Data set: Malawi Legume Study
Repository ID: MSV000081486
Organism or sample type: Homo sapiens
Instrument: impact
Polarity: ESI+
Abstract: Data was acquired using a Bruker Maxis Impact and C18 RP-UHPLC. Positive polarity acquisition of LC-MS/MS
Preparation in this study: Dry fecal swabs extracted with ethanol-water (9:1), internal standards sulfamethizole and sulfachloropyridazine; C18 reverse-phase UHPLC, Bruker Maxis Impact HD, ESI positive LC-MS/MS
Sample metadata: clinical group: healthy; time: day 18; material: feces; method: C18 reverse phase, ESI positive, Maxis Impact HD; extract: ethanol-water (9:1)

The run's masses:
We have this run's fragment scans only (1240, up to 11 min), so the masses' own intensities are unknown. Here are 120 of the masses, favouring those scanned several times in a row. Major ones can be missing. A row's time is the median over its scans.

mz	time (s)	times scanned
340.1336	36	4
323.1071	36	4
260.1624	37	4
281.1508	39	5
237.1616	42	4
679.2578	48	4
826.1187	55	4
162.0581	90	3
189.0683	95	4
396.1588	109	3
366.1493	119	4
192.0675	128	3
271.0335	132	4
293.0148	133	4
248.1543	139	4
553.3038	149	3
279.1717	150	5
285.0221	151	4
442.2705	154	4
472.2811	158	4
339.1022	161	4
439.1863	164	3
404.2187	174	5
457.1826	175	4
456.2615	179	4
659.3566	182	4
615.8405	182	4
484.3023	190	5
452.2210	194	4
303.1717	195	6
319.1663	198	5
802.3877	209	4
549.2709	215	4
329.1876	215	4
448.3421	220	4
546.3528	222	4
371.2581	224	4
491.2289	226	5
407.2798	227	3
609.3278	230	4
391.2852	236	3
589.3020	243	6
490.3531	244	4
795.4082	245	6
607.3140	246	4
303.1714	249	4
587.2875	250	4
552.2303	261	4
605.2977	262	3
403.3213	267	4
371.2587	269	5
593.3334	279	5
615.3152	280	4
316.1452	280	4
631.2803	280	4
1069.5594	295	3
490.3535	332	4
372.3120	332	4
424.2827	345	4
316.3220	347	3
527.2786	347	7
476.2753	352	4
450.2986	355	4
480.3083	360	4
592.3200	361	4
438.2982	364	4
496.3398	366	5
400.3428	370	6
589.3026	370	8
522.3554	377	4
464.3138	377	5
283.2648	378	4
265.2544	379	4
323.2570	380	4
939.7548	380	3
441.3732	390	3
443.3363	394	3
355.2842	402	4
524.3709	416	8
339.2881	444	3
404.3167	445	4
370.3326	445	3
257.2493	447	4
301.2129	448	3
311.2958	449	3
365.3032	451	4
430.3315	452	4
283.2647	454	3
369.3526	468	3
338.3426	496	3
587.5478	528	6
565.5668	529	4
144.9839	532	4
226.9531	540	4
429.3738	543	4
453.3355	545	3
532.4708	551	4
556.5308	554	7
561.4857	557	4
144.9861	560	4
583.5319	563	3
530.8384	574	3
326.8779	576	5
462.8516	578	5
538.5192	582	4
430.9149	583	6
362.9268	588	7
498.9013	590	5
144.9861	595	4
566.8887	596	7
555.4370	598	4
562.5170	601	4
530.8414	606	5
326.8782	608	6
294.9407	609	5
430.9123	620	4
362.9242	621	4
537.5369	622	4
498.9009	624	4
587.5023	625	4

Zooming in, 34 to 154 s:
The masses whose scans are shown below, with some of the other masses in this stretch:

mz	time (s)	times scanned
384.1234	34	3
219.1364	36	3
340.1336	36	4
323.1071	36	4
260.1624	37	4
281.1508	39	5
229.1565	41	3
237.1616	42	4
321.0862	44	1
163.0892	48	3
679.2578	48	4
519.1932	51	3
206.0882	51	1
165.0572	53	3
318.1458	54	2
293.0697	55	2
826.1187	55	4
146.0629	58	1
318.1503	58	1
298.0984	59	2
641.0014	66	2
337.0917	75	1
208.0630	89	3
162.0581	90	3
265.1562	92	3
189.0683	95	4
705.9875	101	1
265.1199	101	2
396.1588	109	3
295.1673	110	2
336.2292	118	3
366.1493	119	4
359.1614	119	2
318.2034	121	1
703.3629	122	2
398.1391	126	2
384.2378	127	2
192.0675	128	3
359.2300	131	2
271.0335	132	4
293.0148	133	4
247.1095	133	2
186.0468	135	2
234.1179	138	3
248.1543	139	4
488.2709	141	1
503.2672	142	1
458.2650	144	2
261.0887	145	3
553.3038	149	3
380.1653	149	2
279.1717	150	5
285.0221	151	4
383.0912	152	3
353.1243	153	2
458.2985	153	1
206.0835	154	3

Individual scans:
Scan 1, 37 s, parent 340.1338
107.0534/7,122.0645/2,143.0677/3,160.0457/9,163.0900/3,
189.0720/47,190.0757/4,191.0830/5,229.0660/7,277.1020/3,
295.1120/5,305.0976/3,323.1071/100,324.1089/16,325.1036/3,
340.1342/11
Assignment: Precursor loses NH3 to 323.1071. Assigned product ions: 323.1071 C15H19N2O4S+, 229.0660 C9H13N2O3S+, 189.0720 C12H13S+, 107.0534 C4H11OS+. [M+H]+ of C15H21N3O4S, probably CC1(C)SC(CNC(=O)C(N)c2ccc(O)cc2)NC1C(=O)O. (p = 0.72). Class: Carboxylic acids and derivatives.
Ranked candidates for C15H21N3O4S [M+H]+: 72% CC1(C)SC(CNC(=O)C(N)c2ccc(O)cc2)NC1C(=O)O; 28% not listed

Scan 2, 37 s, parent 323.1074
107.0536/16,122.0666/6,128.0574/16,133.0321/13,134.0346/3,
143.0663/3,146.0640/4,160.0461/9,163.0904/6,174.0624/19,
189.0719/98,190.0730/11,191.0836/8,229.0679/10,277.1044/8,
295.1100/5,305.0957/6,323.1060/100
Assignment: Comes out with scan 1, and together they fit one molecule, C15H21N3O4S, as [M+H]+ there and [M+H-NH3]+ here. So this ion is probably C15H19N2O4S+.

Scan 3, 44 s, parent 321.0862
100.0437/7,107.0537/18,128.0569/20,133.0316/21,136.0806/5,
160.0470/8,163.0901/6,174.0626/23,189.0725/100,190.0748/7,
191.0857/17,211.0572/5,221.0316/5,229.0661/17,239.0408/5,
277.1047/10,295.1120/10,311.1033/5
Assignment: Best ion formula, uncertain: C16H14N2NaO4+. This ion alone may not settle the call. Some main peaks are unassigned, so the spectrum may be mixed.

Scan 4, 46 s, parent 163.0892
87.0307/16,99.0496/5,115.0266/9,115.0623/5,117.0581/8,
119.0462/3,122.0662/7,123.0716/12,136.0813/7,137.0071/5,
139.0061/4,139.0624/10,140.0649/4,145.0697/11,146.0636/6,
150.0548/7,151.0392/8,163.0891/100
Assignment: Precursor loses NH3 to 146.0636. No confident formula. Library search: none.

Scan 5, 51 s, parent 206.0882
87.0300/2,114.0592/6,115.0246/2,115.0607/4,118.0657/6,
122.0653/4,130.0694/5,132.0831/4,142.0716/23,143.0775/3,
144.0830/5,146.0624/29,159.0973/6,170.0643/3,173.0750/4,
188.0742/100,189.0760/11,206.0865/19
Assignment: Precursor loses CH2O2 + H2O to 142.0716. No confident formula. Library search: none.

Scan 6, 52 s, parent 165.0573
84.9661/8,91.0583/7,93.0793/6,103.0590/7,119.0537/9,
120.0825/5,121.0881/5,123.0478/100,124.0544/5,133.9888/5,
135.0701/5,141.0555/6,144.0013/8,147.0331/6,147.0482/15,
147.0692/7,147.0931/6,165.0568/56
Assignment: Precursor loses C2H2O to 123.0478. Candidate ion formulas, none certain: C6H13O3S+, score 0.58. If right, neutral C6H12O3S, [M+H]+. If C6H13O3S+: peaks explained: 147.0482 C6H11O2S+, 123.0478 C4H11O2S+. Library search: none.

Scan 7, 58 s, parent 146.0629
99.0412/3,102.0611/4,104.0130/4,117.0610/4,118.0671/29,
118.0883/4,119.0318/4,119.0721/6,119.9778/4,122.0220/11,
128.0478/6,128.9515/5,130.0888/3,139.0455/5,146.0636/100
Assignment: Precursor loses CO to 118.0671. Likely formula C6H11NOS ([M+H]+, ion C6H12NOS+).

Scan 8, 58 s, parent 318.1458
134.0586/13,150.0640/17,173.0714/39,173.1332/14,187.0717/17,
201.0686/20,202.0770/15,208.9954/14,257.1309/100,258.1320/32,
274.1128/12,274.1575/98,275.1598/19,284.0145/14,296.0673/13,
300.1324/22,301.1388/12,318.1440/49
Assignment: Precursor loses CO2 to 274.1575. Assigned ions: 300.1324 C16H18N3O3+, 187.0717 C7H11N2O4+, 173.0714 C10H9N2O+. Likely formula C16H19N3O4 ([M+H]+, ion C16H20N3O4+).

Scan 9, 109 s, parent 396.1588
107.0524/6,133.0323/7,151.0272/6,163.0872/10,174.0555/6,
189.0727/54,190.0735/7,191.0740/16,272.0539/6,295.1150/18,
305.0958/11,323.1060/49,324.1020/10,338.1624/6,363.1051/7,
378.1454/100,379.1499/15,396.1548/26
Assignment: Precursor loses C3H9NO2 to 305.0958. Candidate ion formulas, none certain: C18H26N3O5S+, score 0.49. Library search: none.

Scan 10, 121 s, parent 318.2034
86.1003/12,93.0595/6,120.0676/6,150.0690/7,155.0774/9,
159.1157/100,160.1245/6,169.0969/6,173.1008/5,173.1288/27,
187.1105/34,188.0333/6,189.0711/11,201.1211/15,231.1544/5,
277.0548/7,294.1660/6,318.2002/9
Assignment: Best ion formula, uncertain: C14H28N3O5+. This scan alone may not settle the call. (p = 0.68)

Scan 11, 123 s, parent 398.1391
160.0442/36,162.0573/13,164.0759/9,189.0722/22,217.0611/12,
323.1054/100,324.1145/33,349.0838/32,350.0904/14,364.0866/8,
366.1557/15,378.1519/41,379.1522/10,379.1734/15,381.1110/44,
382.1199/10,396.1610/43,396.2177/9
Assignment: Precursor loses NH3 to 381.1110, C2H5NO2 to 323.1054. No confident formula. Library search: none.

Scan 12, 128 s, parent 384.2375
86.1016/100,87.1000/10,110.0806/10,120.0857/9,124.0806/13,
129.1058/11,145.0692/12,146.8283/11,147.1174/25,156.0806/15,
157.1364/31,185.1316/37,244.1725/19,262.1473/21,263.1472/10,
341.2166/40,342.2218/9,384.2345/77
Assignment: Fragments with one fitting formula: 156.0806 C11H10N+, 147.1174 C11H15+. No confident formula. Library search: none.

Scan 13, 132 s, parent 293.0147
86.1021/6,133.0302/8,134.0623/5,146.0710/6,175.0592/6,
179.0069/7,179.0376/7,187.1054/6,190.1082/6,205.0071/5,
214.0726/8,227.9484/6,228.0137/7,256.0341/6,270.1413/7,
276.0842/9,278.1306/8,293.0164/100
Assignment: Best ion formula, uncertain: C9H10N4NaO2S2+. This scan alone may not settle the call.

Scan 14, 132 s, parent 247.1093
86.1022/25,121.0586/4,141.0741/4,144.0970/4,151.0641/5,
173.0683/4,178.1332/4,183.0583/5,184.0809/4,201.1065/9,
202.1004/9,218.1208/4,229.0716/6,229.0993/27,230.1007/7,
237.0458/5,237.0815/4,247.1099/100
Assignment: Precursor loses H2O to 229.0993. No confident formula. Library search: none.

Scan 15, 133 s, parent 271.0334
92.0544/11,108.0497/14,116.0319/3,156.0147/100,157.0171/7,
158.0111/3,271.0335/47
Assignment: [M+H]+, C9H10N4O2S2, Cc1nnc(NS(=O)(=O)c2ccc(N)cc2)s1, sulfamethizole [level 2]. (Benzenoids / Benzene and substituted derivatives)

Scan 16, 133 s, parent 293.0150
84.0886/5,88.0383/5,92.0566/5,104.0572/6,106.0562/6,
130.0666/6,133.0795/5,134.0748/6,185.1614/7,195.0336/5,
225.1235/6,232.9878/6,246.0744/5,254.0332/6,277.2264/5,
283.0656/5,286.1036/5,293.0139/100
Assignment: Comes out with scan 15, and the two masses fit one molecule, C9H10N4O2S2, as [M+H]+ there and [M+Na]+ here. So this ion is probably C9H10N4NaO2S2+.

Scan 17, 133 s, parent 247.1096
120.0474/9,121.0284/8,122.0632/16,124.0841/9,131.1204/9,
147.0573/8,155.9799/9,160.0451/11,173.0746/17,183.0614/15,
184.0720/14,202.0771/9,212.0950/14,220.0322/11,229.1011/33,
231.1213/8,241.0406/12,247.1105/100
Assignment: Candidate ion formulas, none certain: C10H19N2O3S+, score 0.18. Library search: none.

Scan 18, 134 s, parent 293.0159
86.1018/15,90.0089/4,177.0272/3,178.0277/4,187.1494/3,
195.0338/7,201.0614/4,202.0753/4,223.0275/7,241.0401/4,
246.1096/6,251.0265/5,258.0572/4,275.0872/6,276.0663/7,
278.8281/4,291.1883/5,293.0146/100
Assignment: Comes out with scan 15, and the two masses fit one molecule, C9H10N4O2S2, as [M+H]+ there and [M+Na]+ here. The ion is then C9H10N4NaO2S2+.

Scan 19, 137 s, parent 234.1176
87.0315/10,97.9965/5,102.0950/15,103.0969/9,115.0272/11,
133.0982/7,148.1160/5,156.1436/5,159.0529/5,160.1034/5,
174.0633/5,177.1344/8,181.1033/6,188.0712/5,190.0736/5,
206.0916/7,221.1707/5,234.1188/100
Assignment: Precursor loses C3H2O3 to 148.1160. Fragments with one fitting formula: 103.0969 C3H11N4+. No confident formula. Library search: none.

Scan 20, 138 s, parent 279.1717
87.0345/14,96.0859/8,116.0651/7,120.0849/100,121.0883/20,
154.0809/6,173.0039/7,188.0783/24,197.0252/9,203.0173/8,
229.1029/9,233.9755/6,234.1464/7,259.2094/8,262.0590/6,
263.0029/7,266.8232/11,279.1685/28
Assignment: Best ion formula, uncertain: C15H23N2O3+. Some main peaks are unassigned, so the spectrum may be mixed.

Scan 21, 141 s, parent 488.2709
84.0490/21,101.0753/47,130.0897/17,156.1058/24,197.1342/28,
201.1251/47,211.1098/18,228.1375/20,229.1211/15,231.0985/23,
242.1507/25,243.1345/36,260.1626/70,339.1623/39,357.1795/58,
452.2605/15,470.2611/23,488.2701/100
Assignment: Precursor loses H2O to 470.2611. No confident formula. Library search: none.

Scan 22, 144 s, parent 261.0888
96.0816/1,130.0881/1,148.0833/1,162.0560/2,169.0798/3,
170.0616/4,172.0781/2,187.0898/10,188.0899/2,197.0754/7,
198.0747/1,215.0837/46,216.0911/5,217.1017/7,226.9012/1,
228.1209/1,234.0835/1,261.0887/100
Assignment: Precursor loses CH2O2 to 215.0837, C2H2O3 to 187.0898. Best ion formula, uncertain: C13H13N2O4+. This scan alone may not settle the call.

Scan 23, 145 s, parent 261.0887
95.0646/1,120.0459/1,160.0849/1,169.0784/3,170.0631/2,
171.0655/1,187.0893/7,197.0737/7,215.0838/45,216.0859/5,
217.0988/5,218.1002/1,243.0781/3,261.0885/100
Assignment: Precursor loses CO2 to 217.0988, CH2O2 to 215.0838, CH2O2 + H2O to 197.0737, C2H2O3 to 187.0893. Best ion formula, uncertain: C13H13N2O4+. This scan alone may not settle the call.

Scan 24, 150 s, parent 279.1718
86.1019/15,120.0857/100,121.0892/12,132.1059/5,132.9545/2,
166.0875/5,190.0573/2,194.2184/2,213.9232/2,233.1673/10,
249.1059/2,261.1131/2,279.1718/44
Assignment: Composition C15H23N2O3+; not identified further. This scan alone may not settle the call. Some main peaks are unassigned, so the spectrum may be mixed.

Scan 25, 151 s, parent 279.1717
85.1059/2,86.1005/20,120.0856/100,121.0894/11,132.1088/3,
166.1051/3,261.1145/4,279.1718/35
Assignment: Composition C15H23N2O3+; not identified further. This scan alone may not settle the call. Some main peaks are unassigned, so the spectrum may be mixed.

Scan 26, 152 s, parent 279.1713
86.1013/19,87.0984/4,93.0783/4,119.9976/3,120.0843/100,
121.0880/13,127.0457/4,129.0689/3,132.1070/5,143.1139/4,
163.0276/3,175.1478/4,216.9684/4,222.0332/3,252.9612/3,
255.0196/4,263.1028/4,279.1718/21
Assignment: Composition C15H23N2O3+; not identified further. This scan alone may not settle the call. Some main peaks are unassigned, so the spectrum may be mixed.

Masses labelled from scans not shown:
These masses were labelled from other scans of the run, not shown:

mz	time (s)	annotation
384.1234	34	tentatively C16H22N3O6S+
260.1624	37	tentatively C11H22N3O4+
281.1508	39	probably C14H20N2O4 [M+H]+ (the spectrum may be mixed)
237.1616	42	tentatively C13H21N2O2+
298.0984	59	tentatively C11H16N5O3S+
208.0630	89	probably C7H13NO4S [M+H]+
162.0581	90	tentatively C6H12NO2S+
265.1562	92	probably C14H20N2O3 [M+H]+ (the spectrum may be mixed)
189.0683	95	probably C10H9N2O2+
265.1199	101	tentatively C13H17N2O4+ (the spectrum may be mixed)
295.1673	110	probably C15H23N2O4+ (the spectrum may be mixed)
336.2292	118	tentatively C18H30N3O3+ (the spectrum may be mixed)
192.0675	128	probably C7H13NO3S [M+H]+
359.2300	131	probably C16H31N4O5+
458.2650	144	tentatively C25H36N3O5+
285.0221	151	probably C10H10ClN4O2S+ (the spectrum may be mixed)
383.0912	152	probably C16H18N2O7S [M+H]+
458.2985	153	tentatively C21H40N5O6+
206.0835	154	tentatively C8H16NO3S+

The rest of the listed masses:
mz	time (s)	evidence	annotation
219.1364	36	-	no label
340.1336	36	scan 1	likely CC1(C)SC(CNC(=O)C(N)c2ccc(O)cc2)NC1C(=O)O, C15H21N3O4S [M+H]+
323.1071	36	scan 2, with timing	probably [M+H-NH3]+ of the molecule that gives 340.1336 (likely CC1(C)SC(CNC(=O)C(N)c2ccc(O)cc2)NC1C(=O)O)
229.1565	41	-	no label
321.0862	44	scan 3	tentatively C16H14N2NaO4+ (the spectrum may be mixed)
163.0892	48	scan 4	no label
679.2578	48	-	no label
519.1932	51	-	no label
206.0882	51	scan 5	no label
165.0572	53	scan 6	no label
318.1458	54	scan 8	probably C16H19N3O4 [M+H]+
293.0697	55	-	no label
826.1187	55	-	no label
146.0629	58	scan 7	probably C6H11NOS [M+H]+
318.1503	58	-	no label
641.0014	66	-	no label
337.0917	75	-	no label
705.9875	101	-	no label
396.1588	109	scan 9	no label
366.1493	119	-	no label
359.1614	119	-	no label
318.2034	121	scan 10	tentatively C14H28N3O5+
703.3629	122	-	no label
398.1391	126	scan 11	no label
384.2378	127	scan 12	no label
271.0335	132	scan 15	putatively sulfamethizole, C9H10N4O2S2 [M+H]+, often an added standard
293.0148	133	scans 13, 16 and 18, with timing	probably [M+Na]+ of the molecule that gives 271.0335 (putatively sulfamethizole), often an added standard
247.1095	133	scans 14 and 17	no label
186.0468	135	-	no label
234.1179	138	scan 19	no label
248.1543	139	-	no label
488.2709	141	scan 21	no label
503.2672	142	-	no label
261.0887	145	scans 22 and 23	tentatively C13H13N2O4+
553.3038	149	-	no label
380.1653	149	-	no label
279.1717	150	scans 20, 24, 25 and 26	tentatively C15H23N2O3+ (the spectrum may be mixed)
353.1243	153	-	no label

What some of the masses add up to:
- At 36 s, 2 masses probably come from one molecule, likely CC1(C)SC(CNC(=O)C(N)c2ccc(O)cc2)NC1C(=O)O (C15H21N3O4S): 340.1336 [M+H]+ and 323.1071 [M+H-NH3]+.
- At 132 s, 2 masses probably come from one molecule, putatively sulfamethizole (C9H10N4O2S2), often an added standard: 271.0335 [M+H]+ and 293.0148 [M+Na]+.